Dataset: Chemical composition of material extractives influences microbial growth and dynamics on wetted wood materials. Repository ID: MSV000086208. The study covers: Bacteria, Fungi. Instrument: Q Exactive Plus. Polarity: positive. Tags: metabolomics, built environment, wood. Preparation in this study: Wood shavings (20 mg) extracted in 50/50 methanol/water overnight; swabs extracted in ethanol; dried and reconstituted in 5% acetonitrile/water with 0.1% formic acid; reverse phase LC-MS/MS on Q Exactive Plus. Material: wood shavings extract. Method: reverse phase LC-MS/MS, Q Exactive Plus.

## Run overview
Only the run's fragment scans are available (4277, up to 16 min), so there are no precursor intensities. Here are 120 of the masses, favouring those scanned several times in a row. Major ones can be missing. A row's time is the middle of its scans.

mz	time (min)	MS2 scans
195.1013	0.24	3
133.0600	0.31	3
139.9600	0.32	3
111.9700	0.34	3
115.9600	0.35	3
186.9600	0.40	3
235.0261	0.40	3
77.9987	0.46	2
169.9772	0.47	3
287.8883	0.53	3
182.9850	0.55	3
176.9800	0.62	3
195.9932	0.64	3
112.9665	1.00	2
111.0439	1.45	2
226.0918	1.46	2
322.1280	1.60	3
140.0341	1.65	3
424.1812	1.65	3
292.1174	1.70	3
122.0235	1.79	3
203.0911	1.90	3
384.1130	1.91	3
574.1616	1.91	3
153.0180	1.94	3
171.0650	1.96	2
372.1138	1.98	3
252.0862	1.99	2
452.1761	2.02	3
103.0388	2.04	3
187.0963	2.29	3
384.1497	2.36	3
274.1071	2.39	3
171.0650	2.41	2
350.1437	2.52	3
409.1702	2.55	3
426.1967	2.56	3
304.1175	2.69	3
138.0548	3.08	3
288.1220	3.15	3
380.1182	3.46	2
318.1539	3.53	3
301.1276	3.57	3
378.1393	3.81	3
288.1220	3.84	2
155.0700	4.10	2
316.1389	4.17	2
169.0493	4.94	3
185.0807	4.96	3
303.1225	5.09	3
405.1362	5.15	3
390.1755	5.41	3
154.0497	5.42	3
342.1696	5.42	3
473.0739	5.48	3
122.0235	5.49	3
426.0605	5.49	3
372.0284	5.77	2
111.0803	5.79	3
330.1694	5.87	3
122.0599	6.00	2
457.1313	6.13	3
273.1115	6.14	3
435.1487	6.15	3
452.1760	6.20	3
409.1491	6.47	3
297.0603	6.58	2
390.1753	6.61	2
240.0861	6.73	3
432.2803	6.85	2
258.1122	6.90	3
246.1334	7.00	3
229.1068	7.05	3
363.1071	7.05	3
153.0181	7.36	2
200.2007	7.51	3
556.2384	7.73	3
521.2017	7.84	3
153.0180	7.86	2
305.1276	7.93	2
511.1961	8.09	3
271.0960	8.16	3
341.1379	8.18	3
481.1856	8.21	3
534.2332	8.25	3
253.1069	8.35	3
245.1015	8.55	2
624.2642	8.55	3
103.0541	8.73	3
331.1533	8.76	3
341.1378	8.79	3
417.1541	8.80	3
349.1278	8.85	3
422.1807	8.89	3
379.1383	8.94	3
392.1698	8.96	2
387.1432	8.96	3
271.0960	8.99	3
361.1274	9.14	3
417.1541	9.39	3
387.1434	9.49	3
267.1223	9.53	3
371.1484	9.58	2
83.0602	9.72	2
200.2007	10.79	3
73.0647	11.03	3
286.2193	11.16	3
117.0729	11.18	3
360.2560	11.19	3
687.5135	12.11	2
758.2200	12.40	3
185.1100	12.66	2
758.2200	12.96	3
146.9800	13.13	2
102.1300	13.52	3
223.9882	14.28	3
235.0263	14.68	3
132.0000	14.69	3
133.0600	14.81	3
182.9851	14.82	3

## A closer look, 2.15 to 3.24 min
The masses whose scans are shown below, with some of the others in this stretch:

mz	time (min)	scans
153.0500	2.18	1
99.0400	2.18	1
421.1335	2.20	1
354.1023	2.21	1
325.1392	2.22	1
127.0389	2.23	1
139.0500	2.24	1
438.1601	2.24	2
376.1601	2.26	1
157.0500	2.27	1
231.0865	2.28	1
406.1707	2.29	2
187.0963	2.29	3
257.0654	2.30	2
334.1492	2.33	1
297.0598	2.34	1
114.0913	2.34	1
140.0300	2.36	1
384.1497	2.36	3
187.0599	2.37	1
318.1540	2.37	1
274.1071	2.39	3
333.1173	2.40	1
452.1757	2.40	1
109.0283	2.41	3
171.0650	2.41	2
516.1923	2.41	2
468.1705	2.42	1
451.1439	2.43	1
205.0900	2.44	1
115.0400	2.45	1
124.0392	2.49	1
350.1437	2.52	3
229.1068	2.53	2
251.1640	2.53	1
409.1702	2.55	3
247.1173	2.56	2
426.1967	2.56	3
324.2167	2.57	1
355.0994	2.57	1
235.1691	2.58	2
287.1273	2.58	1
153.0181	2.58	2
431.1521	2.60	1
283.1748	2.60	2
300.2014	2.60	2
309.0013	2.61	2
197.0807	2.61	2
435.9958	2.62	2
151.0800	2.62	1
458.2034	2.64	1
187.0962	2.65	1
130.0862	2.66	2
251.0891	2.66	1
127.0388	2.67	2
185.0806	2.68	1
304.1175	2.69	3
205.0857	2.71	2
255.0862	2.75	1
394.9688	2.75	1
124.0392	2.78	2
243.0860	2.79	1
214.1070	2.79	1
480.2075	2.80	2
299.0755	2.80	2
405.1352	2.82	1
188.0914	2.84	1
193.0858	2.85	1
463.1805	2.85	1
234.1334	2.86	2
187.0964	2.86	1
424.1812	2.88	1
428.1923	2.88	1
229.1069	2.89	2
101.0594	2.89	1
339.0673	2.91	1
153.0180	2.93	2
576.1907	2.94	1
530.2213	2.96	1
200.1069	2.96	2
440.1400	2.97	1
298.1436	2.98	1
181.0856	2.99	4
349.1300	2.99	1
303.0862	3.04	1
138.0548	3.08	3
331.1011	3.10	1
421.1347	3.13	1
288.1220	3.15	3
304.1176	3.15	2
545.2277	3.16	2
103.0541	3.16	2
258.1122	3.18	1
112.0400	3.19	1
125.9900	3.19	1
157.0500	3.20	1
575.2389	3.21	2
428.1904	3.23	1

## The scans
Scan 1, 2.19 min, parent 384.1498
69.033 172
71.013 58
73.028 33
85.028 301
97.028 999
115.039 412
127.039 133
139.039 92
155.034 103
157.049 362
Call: Ion C14H26NO11+, likely [M+NH4]+ of C14H22O11; structure open. Likely class: Organooxygen compounds.
Fragment ions: 157.049 = C7H9O4+; 155.034 = C7H7O4+; 139.039 = C7H7O3+; 127.039 = C6H7O3+; 115.039 = C5H7O3+; 97.028 = C5H5O2+; 85.028 = C4H5O2+; 71.013 = C3H3O2+; 69.033 = C4H5O+

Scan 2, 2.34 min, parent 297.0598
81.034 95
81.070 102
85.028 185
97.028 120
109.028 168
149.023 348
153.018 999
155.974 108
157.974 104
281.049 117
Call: Tentative composition C13H13O8+.
Fragment ions: 153.018 = C7H5O4+; 149.023 = C8H5O3+; 109.028 = C6H5O2+; 97.028 = C5H5O2+; 85.028 = C4H5O2+; 81.070 = C6H9+; 81.034 = C5H5O+

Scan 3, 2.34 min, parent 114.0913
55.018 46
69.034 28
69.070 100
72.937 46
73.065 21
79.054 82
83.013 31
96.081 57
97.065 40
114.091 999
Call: Composition C6H12NO+; not identified further.
Fragment ions: 114.091 = precursor; 97.065 = C6H9O+ (NH3 lost); 96.081 = C6H10N+ (H2O lost); 79.054 = C6H7+ (H2O + NH3 lost); 73.065 = C4H9O+ (C2H3N lost); 69.070 = C5H9+ (CH3NO lost); 69.034 = C4H5O+ (C2H7N lost); 55.018 = C3H3O+ (C3H9N lost)

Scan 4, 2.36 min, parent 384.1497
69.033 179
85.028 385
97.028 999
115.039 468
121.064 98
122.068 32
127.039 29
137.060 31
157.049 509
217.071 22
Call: Ion C14H26NO11+, likely [M+NH4]+ of C14H22O11; structure open. Likely class: Organooxygen compounds.
Fragment ions: 157.049 = C7H9O4+; 121.064 = C8H9O+; 115.039 = C5H7O3+; 97.028 = C5H5O2+; 85.028 = C4H5O2+; 69.033 = C4H5O+

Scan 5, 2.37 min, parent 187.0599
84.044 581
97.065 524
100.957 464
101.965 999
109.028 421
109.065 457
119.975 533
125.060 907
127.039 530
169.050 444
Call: Tentative composition C8H11O5+.
Fragment ions: 169.050 = C8H9O4+ (H2O lost); 127.039 = C6H7O3+ (C2H4O2 lost); 125.060 = C7H9O2+ (CH2O3 lost); 109.065 = C7H9O+ (CH2O4 lost); 109.028 = C6H5O2+ (C2H6O3 lost); 97.065 = C6H9O+ (C2H2O4 lost)
Possible structures for C8H10O5 [M+H]+ (probability): CC1=CC(O)C(O)C2OC(=O)OC12 0.07; Endothall, O=C(O)C1C2CCC(O2)C1C(=O)O 0.07; CC12OC1C1OC(=O)OC1CC2O (in silico) 0.04; none of these 0.82

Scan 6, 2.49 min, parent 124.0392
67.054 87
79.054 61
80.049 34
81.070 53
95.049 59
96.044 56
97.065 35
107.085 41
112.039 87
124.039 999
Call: Ion C6H6NO2+, likely [M+H]+ of C6H5NO2; structure open.

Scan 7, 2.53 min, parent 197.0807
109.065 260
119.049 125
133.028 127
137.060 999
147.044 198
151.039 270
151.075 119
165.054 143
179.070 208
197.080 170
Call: Composition C10H13O4+; not identified further.
Fragment ions: 197.080 = precursor; 179.070 = C10H11O3+ (H2O lost); 165.054 = C9H9O3+ (CH4O lost); 151.075 = C9H11O2+ (CH2O2 lost); 151.039 = C8H7O3+ (C2H6O lost); 147.044 = C9H7O2+; 137.060 = C8H9O2+ (C2H4O2 lost); 133.028 = C8H5O2+; 119.049 = C8H7O+ (C2H6O3 lost); 109.065 = C7H9O+ (C3H4O3 lost)

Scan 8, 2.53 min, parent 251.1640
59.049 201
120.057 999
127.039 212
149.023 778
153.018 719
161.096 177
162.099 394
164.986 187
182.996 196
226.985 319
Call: Ion C15H23O3+, likely [M+H]+ of C15H22O3; structure open. Much of the strong signal is not assigned to this ion.

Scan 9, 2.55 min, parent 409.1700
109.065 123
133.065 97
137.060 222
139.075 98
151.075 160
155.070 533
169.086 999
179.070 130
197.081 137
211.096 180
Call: Composition C17H29O11+; not identified further.
Fragment ions: 211.096 = C11H15O4+; 197.081 = C10H13O4+; 179.070 = C10H11O3+; 169.086 = C9H13O3+; 155.070 = C8H11O3+; 151.075 = C9H11O2+; 139.075 = C8H11O2+; 137.060 = C8H9O2+; 133.065 = C9H9O+; 109.065 = C7H9O+

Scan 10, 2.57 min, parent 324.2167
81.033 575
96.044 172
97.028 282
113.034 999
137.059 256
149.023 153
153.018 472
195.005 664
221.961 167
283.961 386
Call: Tentative composition C18H30NO4+. Much of the strong signal is not assigned to this ion.

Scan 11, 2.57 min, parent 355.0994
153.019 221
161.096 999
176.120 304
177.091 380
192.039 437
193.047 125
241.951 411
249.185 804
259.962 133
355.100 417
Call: Ion C14H20NaO9+, likely [M+Na]+ of C14H20O9; structure open. Likely class: Organooxygen compounds. This ion alone may not settle the call.
Fragment ions: 355.100 = precursor; 193.047 = C8H10NaO4+; 192.039 = C8H9NaO4+•; 177.091 = C11H13O2+; 176.120 = C12H16O+•; 161.096 = C11H13O+; 153.019 = C7H5O4+

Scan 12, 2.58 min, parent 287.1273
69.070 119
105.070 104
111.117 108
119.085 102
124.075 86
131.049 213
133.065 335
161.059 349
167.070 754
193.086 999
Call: Ion C17H19O4+, likely [M+H]+ of C17H18O4; structure open.
Fragment ions: 193.086 = C11H13O3+ (C6H6O lost); 167.070 = C9H11O3+; 161.059 = C10H9O2+; 133.065 = C9H9O+; 131.049 = C9H7O+; 119.085 = C9H11+; 105.070 = C8H9+; 69.070 = C5H9+

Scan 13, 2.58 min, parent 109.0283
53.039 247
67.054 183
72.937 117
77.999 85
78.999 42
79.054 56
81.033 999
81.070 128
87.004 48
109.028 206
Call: Composition C6H5O2+; not identified further.
Fragment ions: 109.028 = precursor; 81.033 = C5H5O+ (CO lost); 53.039 = C4H5+ (C2O2 lost)
Possible structures (probability): 5-Hydroxymethyl-2-furancarboxaldehyde, O=Cc1ccc(CO)o1 as [M+H-H2O]+ 0.09; pyrylium-3-carbaldehyde, O=Cc1ccc[o+]c1 as [M]+ 0.04; 1,4-benzoquinone, O=C1C=CC(=O)C=C1 as [M+H]+ 0.04; 4-oxohexa-2,5-dienoic acid, C=CC(=O)C=CC(=O)O as [M+H-H2O]+ 0.04; none of these 0.79

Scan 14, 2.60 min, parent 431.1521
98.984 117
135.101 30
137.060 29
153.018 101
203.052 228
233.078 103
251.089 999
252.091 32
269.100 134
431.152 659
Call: Ion C17H28NaO11+, likely [M+Na]+ of C17H28O11; structure open.
Fragment ions: 431.152 = precursor; 269.100 = C11H18NaO6+; 251.089 = C11H16NaO5+; 233.078 = C11H14NaO4+; 203.052 = C6H12NaO6+; 153.018 = C7H5O4+

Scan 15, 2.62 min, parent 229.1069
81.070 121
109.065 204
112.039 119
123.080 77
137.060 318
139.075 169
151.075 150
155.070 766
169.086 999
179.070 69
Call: Ion C11H17O5+, likely [M+H]+ of C11H16O5; structure open.
Fragment ions: 179.070 = C10H11O3+; 169.086 = C9H13O3+ (C2H4O2 lost); 155.070 = C8H11O3+ (C3H6O2 lost); 151.075 = C9H11O2+ (C2H6O3 lost); 139.075 = C8H11O2+ (C3H6O3 lost); 137.060 = C8H9O2+ (C3H8O3 lost); 123.080 = C8H11O+; 109.065 = C7H9O+; 81.070 = C6H9+

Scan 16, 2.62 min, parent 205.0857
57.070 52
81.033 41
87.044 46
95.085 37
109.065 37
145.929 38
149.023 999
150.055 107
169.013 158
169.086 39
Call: Composition C12H13O3+; not identified further.
Fragment ions: 149.023 = C8H5O3+ (C4H8 lost); 87.044 = C4H7O2+; 81.033 = C5H5O+; 57.070 = C4H9+

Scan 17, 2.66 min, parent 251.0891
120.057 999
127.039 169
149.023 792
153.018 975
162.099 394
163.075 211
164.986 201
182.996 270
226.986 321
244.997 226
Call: Ion C11H16NaO5+, likely [M+Na]+ of C11H16O5; structure open. This ion alone may not settle the call.
Fragment ions: 163.075 = C10H11O2+; 153.018 = C7H5O4+; 149.023 = C8H5O3+; 127.039 = C6H7O3+; 120.057 = C8H8O+•

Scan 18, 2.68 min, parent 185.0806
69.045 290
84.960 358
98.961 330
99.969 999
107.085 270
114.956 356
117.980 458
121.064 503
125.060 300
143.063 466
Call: Composition C9H13O4+; not identified further. A better scan would help confirm this. Much of the strong signal is not assigned to this ion.

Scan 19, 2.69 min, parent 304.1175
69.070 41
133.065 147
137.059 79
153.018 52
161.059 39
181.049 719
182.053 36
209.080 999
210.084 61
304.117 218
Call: Tentative composition C16H18NO5+. This ion alone may not settle the call.
Fragment ions: 304.117 = precursor; 209.080 = C11H13O4+ (C5H5NO lost); 181.049 = C9H9O4+; 153.018 = C7H5O4+; 137.059 = C8H9O2+; 133.065 = C9H9O+; 69.070 = C5H9+

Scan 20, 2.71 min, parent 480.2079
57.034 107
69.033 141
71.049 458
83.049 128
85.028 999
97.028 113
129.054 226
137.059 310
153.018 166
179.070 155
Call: [M+NH4]+ of C20H30O12. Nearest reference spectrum Verbasoside, CC1OC(OC2C(O)C(CO)OC(OCCc3ccc(O)c(O)c3)C2O)C(O)C(O)C1O; the fit is partial, so an isomer is as likely.
Fragment ions: 179.070 = C10H11O3+; 137.059 = C8H9O2+; 129.054 = C6H9O3+; 97.028 = C5H5O2+; 85.028 = C4H5O2+; 83.049 = C5H7O+; 71.049 = C4H7O+; 69.033 = C4H5O+

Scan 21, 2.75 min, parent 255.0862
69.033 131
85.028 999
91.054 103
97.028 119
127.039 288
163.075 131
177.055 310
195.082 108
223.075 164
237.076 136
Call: [M+H-H2O]+ of C12H16O7: Arbutin, OCC1OC(Oc2ccc(O)cc2)C(O)C(O)C1O, or an isomer much like it. Likely class: Organooxygen compounds.
Fragment ions: 237.076 = C12H13O5+ (H2O lost); 177.055 = C10H9O3+ (C2H6O3 lost); 163.075 = C10H11O2+ (C2H4O4 lost); 127.039 = C6H7O3+; 97.028 = C5H5O2+; 91.054 = C7H7+; 85.028 = C4H5O2+; 69.033 = C4H5O+

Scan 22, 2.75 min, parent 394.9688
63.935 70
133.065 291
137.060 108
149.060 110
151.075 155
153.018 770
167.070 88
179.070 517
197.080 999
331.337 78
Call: Formula candidates: C10H14KO10P2+ 0.13. Small ions: 167.070 C9H11O3+, 151.075 C9H11O2+, 137.060 C8H9O2+.

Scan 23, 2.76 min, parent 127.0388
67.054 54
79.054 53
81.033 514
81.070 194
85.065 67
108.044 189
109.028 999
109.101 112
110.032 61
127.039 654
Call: Composition C6H7O3+; not identified further. May be an in-source fragment.
Fragment ions: 127.039 = precursor; 109.028 = C6H5O2+ (H2O lost); 81.033 = C5H5O+ (CH2O2 lost)

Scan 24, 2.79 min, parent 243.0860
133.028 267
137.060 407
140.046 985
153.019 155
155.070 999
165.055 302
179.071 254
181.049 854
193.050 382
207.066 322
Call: Ion C11H15O6+, likely [M+H]+ of C11H14O6; structure open. Likely class: Organooxygen compounds.
Fragment ions: 207.066 = C11H11O4+ (2 H2O lost); 193.050 = C10H9O4+; 181.049 = C9H9O4+ (C2H6O2 lost); 179.071 = C10H11O3+ (CH2O2 + H2O lost); 165.055 = C9H9O3+ (C2H6O3 lost); 155.070 = C8H11O3+ (C3H4O3 lost); 153.019 = C7H5O4+ (C4H10O2 lost); 140.046 = C7H8O3+•; 137.060 = C8H9O2+; 133.028 = C8H5O2+
Possible structures for C11H14O6 [M+H]+ (probability): 2,3-dihydroxy-1-(4-hydroxy-3,5-dimethoxyphenyl)propan-1-one, COc1cc(C(=O)C(O)CO)cc(OC)c1O 0.48; methyl 2-hydroxy-2-(4-hydroxy-3,5-dimethoxyphenyl)acetate, COC(=O)C(O)c1cc(OC)c(O)c(OC)c1 0.04; none of these 0.48

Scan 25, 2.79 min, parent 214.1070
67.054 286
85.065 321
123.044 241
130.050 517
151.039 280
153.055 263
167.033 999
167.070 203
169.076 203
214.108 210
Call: Ion C10H16NO4+, likely [M+H]+ of C10H15NO4; structure open.
Fragment ions: 214.108 = precursor; 167.070 = C9H11O3+ (CH5NO lost); 153.055 = C8H9O3+ (C2H7NO lost); 151.039 = C8H7O3+; 130.050 = C5H8NO3+ (C5H8O lost); 123.044 = C7H7O2+ (C3H9NO2 lost); 85.065 = C5H9O+; 67.054 = C5H7+

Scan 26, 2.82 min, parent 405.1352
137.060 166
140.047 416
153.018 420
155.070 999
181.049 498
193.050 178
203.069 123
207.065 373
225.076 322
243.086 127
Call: Small ions: 155.070 C8H11O3+, 137.060 C8H9O2+.

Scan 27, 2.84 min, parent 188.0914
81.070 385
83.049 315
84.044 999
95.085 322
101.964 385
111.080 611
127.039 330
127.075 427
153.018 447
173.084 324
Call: Ion C8H14NO4+, likely [M+H]+ of C8H13NO4; structure open.
Fragment ions: 127.075 = C7H11O2+ (CH3NO2 lost); 127.039 = C6H7O3+ (C2H7NO lost); 111.080 = C7H11O+ (CH3NO3 lost); 95.085 = C7H11+ (CH3NO4 lost); 84.044 = C4H6NO+; 83.049 = C5H7O+; 81.070 = C6H9+

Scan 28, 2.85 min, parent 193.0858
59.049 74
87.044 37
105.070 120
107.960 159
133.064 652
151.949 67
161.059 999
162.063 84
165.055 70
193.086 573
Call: Composition C11H13O3+; not identified further. Likely class: Phenols.
Fragment ions: 193.086 = precursor; 165.055 = C9H9O3+ (C2H4 lost); 161.059 = C10H9O2+ (CH4O lost); 133.064 = C9H9O+ (C2H4O2 lost); 105.070 = C8H9+ (C3H4O3 lost); 59.049 = C3H7O+

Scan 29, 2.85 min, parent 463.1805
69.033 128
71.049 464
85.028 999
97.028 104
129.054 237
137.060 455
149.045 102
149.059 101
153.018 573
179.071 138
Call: Elutes with scan 20, and the two masses fit one molecule, C20H30O12, as [M+NH4]+ there and [M+H]+ here. So this ion is probably C20H31O12+.
Fragment ions: 179.071 = C10H11O3+; 153.018 = C7H5O4+; 149.059 = C9H9O2+; 137.060 = C8H9O2+; 129.054 = C6H9O3+; 97.028 = C5H5O2+; 85.028 = C4H5O2+; 71.049 = C4H7O+; 69.033 = C4H5O+

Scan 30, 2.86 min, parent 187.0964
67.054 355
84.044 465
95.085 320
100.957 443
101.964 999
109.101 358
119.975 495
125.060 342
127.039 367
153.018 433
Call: Ion C9H15O4+, likely [M+H]+ of C9H14O4; structure open. Much of the strong signal is not assigned to this ion.

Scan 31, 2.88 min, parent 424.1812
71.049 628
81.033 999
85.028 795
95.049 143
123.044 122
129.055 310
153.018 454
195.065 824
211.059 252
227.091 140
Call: Ion C17H30NO11+, likely [M+NH4]+ of C17H26O11; structure open.
Fragment ions: 227.091 = C11H15O5+; 211.059 = C10H11O5+; 195.065 = C10H11O4+; 153.018 = C7H5O4+; 129.055 = C6H9O3+; 123.044 = C7H7O2+; 95.049 = C6H7O+; 85.028 = C4H5O2+; 81.033 = C5H5O+; 71.049 = C4H7O+

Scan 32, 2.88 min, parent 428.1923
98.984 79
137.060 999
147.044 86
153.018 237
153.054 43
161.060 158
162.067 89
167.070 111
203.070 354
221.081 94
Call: Ion C20H30NO9+, likely [M+NH4]+ of C20H26O9; structure open.
Fragment ions: 221.081 = C12H13O4+; 203.070 = C12H11O3+; 167.070 = C9H11O3+; 161.060 = C10H9O2+; 153.054 = C8H9O3+; 153.018 = C7H5O4+; 147.044 = C9H7O2+; 137.060 = C8H9O2+
Possible structures for C20H26O9 [M+NH4]+ (probability): COc1cc(C(O)C(CO)Oc2ccc(C(O)C(O)CO)cc2OC)ccc1O 0.49; none of these 0.51

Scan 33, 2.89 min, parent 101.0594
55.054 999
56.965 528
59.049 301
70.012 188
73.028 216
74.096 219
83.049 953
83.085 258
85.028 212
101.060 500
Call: Composition C5H9O2+; not identified further. May be an in-source fragment.
Fragment ions: 101.060 = precursor; 85.028 = C4H5O2+ (CH4 lost); 83.049 = C5H7O+ (H2O lost); 73.028 = C3H5O2+ (C2H4 lost); 59.049 = C3H7O+ (C2H2O lost); 55.054 = C4H7+ (CH2O2 lost)

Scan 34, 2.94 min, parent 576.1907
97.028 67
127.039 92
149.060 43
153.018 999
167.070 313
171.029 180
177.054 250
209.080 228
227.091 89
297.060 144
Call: Ion C24H34NO15+, likely [M+NH4]+ of C24H30O15; structure open.
Fragment ions: 297.060 = C13H13O8+; 227.091 = C11H15O5+; 209.080 = C11H13O4+; 177.054 = C10H9O3+; 171.029 = C7H7O5+; 167.070 = C9H11O3+; 153.018 = C7H5O4+; 149.060 = C9H9O2+; 127.039 = C6H7O3+; 97.028 = C5H5O2+
Possible structures for C24H30O15 [M+NH4]+ (probability): COc1cc(C(O)C(CO)OC2OC(COC(=O)c3cc(O)c(O)c(O)c3)C(O)C(O)C2O)cc(OC)c1O (in silico) 0.09; COc1cc(C(O)C(O)CO)cc(OC)c1OC1OC(COC(=O)c2cc(O)c(O)c(O)c2)C(O)C(O)C1O (in silico) 0.03; none of these 0.88

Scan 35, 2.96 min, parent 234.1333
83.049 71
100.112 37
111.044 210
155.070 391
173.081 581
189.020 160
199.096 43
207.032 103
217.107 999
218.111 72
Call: Composition C10H20NO5+; not identified further.
Fragment ions: 217.107 = C10H17O5+ (NH3 lost); 199.096 = C10H15O4+ (H2O + NH3 lost); 173.081 = C8H13O4+ (C2H7NO lost); 155.070 = C8H11O3+; 111.044 = C6H7O2+; 83.049 = C5H7O+

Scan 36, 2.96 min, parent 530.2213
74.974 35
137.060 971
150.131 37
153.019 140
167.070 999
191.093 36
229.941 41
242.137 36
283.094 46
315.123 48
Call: Ion C24H36NO12+, likely [M+NH4]+ of C24H32O12; structure open.
Fragment ions: 167.070 = C9H11O3+; 153.019 = C7H5O4+; 137.060 = C8H9O2+

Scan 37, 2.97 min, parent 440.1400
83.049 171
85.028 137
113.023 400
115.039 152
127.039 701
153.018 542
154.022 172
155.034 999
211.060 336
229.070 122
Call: Precursor ion composition C16H26NO13+; no structure assigned.
Fragment ions: 229.070 = C10H13O6+; 211.060 = C10H11O5+; 155.034 = C7H7O4+; 153.018 = C7H5O4+; 127.039 = C6H7O3+; 115.039 = C5H7O3+; 113.023 = C5H5O3+; 85.028 = C4H5O2+; 83.049 = C5H7O+

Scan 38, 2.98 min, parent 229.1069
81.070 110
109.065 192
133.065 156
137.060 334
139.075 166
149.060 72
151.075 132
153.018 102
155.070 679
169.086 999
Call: Ion C11H17O5+, likely [M+H]+ of C11H16O5; structure open.
Fragment ions: 169.086 = C9H13O3+ (C2H4O2 lost); 155.070 = C8H11O3+ (C3H6O2 lost); 151.075 = C9H11O2+ (C2H6O3 lost); 149.060 = C9H9O2+; 139.075 = C8H11O2+ (C3H6O3 lost); 137.060 = C8H9O2+ (C3H8O3 lost); 133.065 = C9H9O+; 109.065 = C7H9O+; 81.070 = C6H9+

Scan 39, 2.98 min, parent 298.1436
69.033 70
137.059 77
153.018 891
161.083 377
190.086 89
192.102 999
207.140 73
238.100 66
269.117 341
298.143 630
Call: Tentative composition C18H20NO3+.
Fragment ions: 298.143 = precursor; 269.117 = C17H17O3+ (CH3N lost); 192.102 = C11H14NO2+; 190.086 = C11H12NO2+; 161.083 = C10H11NO+•; 137.059 = C8H9O2+; 69.033 = C4H5O+

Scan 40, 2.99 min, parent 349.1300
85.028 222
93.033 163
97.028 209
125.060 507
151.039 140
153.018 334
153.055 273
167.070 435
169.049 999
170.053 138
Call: Likely metal adduct ion.

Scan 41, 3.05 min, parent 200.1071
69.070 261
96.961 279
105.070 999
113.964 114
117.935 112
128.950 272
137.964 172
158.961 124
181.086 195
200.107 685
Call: Tentative composition C13H14NO+.

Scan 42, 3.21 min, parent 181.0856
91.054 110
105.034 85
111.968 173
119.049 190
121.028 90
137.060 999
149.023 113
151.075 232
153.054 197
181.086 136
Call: Composition C10H13O3+; not identified further.
Fragment ions: 181.086 = precursor; 153.054 = C8H9O3+ (C2H4 lost); 151.075 = C9H11O2+ (CH2O lost); 137.060 = C8H9O2+ (C2H4O lost); 121.028 = C7H5O2+ (C3H8O lost); 119.049 = C8H7O+ (C2H6O2 lost); 105.034 = C7H5O+ (C3H8O2 lost); 91.054 = C7H7+ (C3H6O3 lost)

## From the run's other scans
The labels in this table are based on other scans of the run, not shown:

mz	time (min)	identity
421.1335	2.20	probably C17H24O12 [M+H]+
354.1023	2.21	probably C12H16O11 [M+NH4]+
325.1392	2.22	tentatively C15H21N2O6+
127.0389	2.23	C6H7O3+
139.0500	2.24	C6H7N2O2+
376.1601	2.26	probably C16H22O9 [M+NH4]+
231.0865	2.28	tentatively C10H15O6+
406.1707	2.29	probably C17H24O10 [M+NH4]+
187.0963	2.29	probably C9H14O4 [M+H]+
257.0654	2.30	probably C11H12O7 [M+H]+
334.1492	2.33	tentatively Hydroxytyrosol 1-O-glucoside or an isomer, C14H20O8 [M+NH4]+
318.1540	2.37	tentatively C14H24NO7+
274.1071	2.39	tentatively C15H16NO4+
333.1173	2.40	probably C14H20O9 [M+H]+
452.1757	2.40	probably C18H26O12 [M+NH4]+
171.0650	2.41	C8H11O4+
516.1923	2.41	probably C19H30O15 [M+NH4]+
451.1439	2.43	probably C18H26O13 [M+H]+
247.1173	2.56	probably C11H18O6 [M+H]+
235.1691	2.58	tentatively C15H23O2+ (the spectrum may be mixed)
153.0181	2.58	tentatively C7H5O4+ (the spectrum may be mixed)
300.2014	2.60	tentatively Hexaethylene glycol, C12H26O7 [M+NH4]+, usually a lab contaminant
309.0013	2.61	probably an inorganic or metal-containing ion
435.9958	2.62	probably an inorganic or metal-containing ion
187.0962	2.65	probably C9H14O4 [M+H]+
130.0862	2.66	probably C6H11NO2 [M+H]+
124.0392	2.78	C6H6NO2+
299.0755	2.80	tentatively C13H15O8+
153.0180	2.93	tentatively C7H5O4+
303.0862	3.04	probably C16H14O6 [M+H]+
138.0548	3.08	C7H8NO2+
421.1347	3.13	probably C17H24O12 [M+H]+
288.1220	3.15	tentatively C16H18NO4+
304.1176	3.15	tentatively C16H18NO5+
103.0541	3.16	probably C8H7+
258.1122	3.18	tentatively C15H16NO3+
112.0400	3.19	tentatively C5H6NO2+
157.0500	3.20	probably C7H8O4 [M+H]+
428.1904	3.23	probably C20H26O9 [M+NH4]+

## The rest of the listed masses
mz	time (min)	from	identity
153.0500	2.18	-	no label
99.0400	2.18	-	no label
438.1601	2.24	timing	probably [M+NH4]+ of the molecule that gives 421.1335 (C17H24O12)
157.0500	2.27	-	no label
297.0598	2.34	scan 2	tentatively C13H13O8+
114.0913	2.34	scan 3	C6H12NO+
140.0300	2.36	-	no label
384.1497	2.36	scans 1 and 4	probably C14H22O11 [M+NH4]+
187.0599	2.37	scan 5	tentatively C8H11O5+
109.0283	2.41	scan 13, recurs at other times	C6H5O2+ (perhaps background, or a peak's tail)
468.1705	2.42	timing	probably [M+NH4]+ of the molecule that gives 451.1439 (C18H26O13)
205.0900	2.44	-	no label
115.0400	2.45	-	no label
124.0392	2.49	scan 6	probably C6H5NO2 [M+H]+
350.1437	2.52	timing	probably [M+NH4]+ of the molecule that gives 355.0994 (C14H20O9)
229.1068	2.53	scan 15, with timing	probably [M+H-H2O]+ of the molecule that gives 247.1173 (C11H18O6)
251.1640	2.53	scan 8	probably C15H22O3 [M+H]+ (the spectrum may be mixed)
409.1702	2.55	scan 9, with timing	probably [M+H]+ of the molecule that gives 431.1521 (C17H28O11)
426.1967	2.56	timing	probably [M+NH4]+ of the molecule that gives 431.1521 (C17H28O11)
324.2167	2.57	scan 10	tentatively C18H30NO4+ (the spectrum may be mixed)
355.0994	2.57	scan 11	probably C14H20O9 [M+Na]+
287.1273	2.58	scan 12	probably C17H18O4 [M+H]+
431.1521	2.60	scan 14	probably C17H28O11 [M+Na]+
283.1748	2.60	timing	probably [M+H]+ of the molecule that gives 300.2014 (tentatively Hexaethylene glycol), usually a lab contaminant
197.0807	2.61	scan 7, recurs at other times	C10H13O4+ (perhaps background, or a peak's tail)
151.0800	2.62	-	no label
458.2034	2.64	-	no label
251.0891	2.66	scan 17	probably C11H16O5 [M+Na]+
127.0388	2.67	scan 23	C6H7O3+
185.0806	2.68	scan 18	probably C9H13O4+ (the spectrum may be mixed)
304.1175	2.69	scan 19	tentatively C16H18NO5+
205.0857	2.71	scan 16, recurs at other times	C12H13O3+ (perhaps background, or a peak's tail)
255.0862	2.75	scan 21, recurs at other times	Arbutin or an isomer, C12H16O7 [M+H-H2O]+ (perhaps background, or a peak's tail)
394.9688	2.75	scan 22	no label
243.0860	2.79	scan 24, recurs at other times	probably C11H14O6 [M+H]+ (perhaps background, or a peak's tail)
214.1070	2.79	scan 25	probably C10H15NO4 [M+H]+
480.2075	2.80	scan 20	tentatively Verbasoside or an isomer, C20H30O12 [M+NH4]+
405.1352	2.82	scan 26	no label
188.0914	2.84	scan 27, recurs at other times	probably C8H13NO4 [M+H]+ (perhaps background, or a peak's tail)
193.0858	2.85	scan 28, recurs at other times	C11H13O3+ (perhaps background, or a peak's tail)
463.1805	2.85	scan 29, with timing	probably [M+H]+ of the molecule that gives 480.2075 (tentatively Verbasoside or an isomer)
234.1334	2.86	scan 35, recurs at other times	C10H20NO5+ (perhaps background, or a peak's tail)
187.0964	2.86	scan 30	probably C9H14O4 [M+H]+ (the spectrum may be mixed)
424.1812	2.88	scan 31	probably C17H26O11 [M+NH4]+
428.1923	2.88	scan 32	probably C20H26O9 [M+NH4]+
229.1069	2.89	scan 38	probably C11H16O5 [M+H]+
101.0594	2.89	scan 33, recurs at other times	C5H9O2+ (perhaps background, or a peak's tail)
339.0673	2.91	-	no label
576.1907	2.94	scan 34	probably C24H30O15 [M+NH4]+
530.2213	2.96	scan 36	probably C24H32O12 [M+NH4]+
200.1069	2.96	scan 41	tentatively C13H14NO+
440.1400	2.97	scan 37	C16H26NO13+
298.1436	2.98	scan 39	tentatively C18H20NO3+
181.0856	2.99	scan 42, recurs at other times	C10H13O3+ (perhaps background, or a peak's tail)
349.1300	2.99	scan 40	probably a metal adduct ion
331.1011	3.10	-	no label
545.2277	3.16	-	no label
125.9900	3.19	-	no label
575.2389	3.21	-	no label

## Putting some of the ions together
- At 2.20 min, 2 masses probably come from one molecule, C17H24O12: 421.1335 [M+H]+ and 438.1601 [M+NH4]+.
- At 2.43 min, 2 masses probably come from one molecule, C18H26O13: 451.1439 [M+H]+ and 468.1705 [M+NH4]+.
- At 2.56 min, 2 masses probably come from one molecule, C11H18O6: 247.1173 [M+H]+ and 229.1068 [M+H-H2O]+.
- At 2.57 min, 2 masses probably come from one molecule, C14H20O9: 355.0994 [M+Na]+ and 350.1437 [M+NH4]+.
- At 2.60 min, 3 masses probably come from one molecule, C17H28O11: 431.1521 [M+Na]+, 409.1702 [M+H]+ and 426.1967 [M+NH4]+.
- At 2.60 min, 2 masses probably come from one molecule, tentatively Hexaethylene glycol (C12H26O7), usually a lab contaminant: 300.2014 [M+NH4]+ and 283.1748 [M+H]+.
- At 2.80 min, 2 masses probably come from one molecule, tentatively Verbasoside or an isomer (C20H30O12): 480.2075 [M+NH4]+ and 463.1805 [M+H]+.